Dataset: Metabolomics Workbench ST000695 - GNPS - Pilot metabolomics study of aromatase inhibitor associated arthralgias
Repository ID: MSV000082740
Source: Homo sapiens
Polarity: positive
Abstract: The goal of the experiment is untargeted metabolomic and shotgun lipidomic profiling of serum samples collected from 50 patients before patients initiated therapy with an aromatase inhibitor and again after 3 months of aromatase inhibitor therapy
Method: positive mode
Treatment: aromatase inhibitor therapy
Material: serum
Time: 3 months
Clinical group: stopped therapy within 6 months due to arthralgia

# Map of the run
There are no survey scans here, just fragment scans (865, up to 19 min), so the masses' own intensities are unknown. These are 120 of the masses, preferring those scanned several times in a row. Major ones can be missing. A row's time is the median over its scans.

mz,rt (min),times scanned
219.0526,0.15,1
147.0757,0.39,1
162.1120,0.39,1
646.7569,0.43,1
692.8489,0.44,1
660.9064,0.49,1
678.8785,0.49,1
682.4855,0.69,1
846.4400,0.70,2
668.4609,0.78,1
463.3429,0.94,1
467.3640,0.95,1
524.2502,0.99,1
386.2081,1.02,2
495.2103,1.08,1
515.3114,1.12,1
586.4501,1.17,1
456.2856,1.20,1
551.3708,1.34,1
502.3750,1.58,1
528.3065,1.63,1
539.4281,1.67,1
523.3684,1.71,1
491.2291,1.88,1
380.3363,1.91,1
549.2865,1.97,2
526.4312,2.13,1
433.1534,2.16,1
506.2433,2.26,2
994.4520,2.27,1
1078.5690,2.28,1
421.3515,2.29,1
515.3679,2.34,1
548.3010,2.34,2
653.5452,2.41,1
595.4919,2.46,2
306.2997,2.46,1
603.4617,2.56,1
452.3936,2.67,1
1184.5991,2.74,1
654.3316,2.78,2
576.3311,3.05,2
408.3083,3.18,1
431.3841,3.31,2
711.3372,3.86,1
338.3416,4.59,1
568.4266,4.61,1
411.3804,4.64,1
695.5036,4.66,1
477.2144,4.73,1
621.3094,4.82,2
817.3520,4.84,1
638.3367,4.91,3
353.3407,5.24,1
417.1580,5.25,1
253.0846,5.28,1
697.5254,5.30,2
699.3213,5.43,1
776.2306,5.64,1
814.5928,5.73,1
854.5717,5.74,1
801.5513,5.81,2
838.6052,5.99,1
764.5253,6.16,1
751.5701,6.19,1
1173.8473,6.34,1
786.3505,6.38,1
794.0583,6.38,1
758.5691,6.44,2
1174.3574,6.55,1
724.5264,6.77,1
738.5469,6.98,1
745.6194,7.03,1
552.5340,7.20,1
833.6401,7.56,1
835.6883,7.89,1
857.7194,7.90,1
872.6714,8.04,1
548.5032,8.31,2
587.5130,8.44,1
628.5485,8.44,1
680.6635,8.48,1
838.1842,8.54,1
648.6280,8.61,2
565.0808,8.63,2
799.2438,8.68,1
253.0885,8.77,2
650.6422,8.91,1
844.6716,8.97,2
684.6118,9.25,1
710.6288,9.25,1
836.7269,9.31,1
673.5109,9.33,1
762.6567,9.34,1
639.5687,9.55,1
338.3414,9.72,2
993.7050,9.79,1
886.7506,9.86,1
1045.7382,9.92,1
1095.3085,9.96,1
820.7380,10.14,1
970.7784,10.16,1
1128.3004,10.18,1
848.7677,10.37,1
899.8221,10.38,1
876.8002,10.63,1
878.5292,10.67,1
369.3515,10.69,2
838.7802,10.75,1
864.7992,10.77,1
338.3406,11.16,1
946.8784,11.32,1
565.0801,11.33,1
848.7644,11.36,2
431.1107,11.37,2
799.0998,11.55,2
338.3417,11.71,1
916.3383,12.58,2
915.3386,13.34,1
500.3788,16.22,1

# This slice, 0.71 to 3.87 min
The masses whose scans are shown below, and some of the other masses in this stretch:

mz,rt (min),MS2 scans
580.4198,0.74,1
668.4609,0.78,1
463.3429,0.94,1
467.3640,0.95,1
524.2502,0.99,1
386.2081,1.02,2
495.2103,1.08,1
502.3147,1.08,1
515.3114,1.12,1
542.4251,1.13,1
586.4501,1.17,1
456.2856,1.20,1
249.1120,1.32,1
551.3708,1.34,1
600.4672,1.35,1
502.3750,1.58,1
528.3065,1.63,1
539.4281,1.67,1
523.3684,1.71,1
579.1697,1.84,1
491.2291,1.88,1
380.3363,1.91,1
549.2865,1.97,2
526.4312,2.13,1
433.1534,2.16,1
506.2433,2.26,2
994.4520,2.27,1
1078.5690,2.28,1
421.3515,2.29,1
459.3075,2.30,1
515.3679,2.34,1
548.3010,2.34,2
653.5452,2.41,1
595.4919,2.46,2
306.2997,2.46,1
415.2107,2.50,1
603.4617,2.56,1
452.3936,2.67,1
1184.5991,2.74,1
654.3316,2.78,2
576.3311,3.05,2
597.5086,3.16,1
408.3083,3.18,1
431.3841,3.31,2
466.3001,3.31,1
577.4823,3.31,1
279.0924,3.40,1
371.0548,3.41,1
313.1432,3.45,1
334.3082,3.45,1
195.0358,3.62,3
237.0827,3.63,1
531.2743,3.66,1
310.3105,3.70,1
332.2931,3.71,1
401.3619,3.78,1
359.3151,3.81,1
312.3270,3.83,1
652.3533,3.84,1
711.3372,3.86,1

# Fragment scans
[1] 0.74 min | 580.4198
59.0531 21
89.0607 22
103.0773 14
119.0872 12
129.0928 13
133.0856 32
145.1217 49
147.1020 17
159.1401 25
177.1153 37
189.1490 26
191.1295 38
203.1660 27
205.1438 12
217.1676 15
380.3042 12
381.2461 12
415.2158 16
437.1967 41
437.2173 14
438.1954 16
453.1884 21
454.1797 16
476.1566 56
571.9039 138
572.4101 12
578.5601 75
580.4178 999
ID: Low-mass fragments fit 89.0607 C4H9O2+. Often a marker: 89.0607 (polyethylene glycol unit); isomers are possible.

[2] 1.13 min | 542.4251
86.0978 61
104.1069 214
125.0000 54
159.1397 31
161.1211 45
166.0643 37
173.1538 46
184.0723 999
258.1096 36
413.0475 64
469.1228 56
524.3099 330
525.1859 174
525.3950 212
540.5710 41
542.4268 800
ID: Low-mass fragments fit 104.1069 C5H14NO+, 86.0978 C5H12N+. Often a marker: 104.1069 (choline); isomers are possible.

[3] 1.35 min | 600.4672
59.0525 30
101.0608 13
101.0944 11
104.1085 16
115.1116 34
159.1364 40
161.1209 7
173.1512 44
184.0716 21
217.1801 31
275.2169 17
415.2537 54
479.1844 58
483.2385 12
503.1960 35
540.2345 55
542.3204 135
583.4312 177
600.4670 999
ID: Low-mass fragments fit 104.1085 C5H14NO+, 101.0608 C5H9O2+.

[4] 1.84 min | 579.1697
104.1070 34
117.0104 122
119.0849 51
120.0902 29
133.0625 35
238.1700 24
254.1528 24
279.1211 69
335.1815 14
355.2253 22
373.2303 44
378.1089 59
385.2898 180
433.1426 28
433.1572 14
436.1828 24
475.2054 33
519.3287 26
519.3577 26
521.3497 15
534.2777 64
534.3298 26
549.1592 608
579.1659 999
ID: Neutral losses: CH2O to 549.1592. Low-mass fragments fit 104.1070 C5H14NO+.

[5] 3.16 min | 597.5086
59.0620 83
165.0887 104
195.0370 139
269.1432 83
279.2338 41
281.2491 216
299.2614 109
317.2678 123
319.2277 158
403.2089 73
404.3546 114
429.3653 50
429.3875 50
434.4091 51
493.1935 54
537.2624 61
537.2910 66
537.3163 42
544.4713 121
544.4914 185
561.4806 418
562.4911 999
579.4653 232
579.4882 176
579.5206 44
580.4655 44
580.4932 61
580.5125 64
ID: Tentative composition C36H69O6+. This ion alone may not settle the call.

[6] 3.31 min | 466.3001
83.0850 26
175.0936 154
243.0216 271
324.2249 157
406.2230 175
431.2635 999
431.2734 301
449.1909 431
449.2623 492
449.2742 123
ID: Neutral losses: NH3 to 449.2742, H2O + NH3 to 431.2635.

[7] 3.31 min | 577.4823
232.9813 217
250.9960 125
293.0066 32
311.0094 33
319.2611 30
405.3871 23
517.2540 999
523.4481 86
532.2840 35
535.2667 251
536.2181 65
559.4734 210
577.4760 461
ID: Tentative composition C36H65O5+. This ion alone may not settle the call. Much of the strong signal is not assigned to this ion.

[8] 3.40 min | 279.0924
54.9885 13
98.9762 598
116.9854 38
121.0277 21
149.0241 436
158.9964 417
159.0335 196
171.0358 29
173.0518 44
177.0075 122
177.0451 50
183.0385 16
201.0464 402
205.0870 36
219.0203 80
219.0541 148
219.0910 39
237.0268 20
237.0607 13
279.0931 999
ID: The ion is C18H16OP+. Much of the strong signal is not assigned to this ion.

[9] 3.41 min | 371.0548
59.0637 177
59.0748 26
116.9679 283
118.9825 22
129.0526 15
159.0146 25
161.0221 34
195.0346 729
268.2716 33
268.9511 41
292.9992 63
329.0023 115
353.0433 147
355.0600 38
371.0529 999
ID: Likely metal adduct ion. This scan alone may not settle the call.

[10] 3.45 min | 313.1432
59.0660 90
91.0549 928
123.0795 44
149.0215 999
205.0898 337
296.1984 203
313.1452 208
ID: The ion is C19H21O4+. This scan alone may not settle the call.

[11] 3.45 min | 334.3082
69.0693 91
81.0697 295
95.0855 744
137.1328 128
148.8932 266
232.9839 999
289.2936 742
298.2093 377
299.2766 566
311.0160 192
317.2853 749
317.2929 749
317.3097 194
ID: Tentative composition C22H40NO+. This scan alone may not settle the call.

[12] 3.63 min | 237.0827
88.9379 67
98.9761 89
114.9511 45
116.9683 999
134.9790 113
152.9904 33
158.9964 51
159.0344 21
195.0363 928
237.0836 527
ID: Likely inorganic or metal-containing ion.

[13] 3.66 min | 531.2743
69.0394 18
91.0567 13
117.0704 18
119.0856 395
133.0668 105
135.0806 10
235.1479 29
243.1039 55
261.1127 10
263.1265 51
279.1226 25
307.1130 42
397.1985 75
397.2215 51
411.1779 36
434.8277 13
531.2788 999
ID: Tentative composition C33H39O6+. This ion alone may not settle the call.
Peaks:
117.0704 = C9H9+
119.0856 = C9H11+
235.1479 = C18H19+
243.1039 = C15H15O3+
263.1265 = C15H19O4+
279.1226 = C15H19O5+
397.1985 = C31H25+
531.2788 = C33H39O6+ (precursor)

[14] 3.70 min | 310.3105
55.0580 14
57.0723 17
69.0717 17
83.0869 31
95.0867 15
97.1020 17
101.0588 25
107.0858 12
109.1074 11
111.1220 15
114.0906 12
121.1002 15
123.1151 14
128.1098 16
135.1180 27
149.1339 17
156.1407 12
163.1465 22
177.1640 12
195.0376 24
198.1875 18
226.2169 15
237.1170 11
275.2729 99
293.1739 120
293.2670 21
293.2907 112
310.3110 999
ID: The ion is C20H40NO+.

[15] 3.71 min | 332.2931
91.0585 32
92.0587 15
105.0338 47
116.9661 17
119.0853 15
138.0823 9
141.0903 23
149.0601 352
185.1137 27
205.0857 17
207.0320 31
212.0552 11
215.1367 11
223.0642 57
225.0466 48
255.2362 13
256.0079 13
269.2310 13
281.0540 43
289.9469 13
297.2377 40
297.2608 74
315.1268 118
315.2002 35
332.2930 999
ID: Tentative composition C20H39NNaO+. This ion alone may not settle the call.

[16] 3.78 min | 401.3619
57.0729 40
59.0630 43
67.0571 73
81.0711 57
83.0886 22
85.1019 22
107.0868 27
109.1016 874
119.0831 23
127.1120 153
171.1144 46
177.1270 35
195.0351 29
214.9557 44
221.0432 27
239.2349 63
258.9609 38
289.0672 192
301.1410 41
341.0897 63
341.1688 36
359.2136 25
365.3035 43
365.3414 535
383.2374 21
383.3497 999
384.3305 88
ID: Neutral losses: 2 H2O to 365.3414. Low-mass fragments fit 109.1016 C8H13+, 81.0711 C6H9+.

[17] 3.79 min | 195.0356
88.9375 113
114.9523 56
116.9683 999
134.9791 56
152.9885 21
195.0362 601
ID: Likely inorganic or metal-containing ion.

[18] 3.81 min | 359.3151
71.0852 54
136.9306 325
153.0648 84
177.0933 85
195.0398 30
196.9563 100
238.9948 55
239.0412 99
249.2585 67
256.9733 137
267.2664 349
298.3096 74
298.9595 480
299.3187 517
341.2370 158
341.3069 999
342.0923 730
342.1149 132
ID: Neutral losses: H2O to 341.3069. Low-mass fragments fit 71.0852 C5H11+.

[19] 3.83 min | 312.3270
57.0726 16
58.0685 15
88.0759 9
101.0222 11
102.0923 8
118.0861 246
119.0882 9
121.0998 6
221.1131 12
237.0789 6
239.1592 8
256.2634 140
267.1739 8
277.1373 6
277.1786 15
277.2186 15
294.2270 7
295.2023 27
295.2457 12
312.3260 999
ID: Tentative composition C20H42NO+.

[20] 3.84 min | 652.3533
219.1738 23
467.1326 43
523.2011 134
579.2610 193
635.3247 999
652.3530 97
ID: Tentative composition C34H56NO7P2+.
Peaks:
523.2011 = C26H37O7P2+
579.2610 = C30H45O7P2+
635.3247 = C34H53O7P2+
652.3530 = C34H56NO7P2+ (precursor)

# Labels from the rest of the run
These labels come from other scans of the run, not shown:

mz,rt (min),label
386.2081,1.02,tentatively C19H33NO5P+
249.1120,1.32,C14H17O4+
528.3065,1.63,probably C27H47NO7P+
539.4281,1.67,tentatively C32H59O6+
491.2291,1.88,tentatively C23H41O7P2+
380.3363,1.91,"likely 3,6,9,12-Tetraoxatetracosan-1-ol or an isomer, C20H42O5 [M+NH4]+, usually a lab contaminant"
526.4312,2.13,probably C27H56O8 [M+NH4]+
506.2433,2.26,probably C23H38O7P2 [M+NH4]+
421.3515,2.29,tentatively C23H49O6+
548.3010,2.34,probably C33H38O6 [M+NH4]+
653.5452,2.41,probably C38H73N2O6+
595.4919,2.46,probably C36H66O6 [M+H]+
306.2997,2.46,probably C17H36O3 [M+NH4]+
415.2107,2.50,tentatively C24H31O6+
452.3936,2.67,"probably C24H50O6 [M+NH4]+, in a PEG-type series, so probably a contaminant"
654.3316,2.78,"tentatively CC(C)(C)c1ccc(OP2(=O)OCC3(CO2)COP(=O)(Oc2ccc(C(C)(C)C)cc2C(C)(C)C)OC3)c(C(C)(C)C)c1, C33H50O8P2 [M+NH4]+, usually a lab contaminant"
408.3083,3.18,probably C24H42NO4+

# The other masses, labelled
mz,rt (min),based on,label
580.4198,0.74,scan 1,unassigned
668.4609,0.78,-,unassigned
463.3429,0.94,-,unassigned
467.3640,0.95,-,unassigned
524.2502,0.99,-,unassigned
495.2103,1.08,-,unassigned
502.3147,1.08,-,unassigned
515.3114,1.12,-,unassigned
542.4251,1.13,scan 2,unassigned
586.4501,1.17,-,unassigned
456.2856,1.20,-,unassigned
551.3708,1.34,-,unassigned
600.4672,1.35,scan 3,unassigned
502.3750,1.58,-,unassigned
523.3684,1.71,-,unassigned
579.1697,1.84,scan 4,unassigned
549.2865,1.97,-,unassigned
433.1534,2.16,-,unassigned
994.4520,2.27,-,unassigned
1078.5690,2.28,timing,probably [2M+NH4]+ of the molecule that gives 548.3010 (C33H38O6)
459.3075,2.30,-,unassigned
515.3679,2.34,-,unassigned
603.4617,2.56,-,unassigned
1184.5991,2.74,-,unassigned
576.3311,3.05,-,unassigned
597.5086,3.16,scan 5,tentatively C36H69O6+
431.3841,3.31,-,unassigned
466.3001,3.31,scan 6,unassigned
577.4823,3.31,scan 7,tentatively C36H65O5+ (the spectrum may be mixed)
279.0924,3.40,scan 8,probably C18H16OP+ (the spectrum may be mixed)
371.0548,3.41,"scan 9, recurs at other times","probably a metal adduct ion (perhaps background, or a peak's tail)"
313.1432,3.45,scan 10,probably C19H21O4+
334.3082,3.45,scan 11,tentatively C22H40NO+
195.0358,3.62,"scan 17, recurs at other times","probably an inorganic or metal-containing ion (perhaps background, or a peak's tail)"
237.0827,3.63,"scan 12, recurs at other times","probably an inorganic or metal-containing ion (perhaps background, or a peak's tail)"
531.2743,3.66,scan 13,tentatively C33H39O6+
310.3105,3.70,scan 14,probably C20H40NO+
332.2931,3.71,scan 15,tentatively C20H39NNaO+
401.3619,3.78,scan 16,unassigned
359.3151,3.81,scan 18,unassigned
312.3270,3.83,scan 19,tentatively C20H42NO+
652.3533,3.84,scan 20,tentatively C34H56NO7P2+
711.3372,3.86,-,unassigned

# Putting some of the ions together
- At 2.34 min, 2 masses probably come from one molecule, C33H38O6: 548.3010 [M+NH4]+ and 1078.5690 [2M+NH4]+.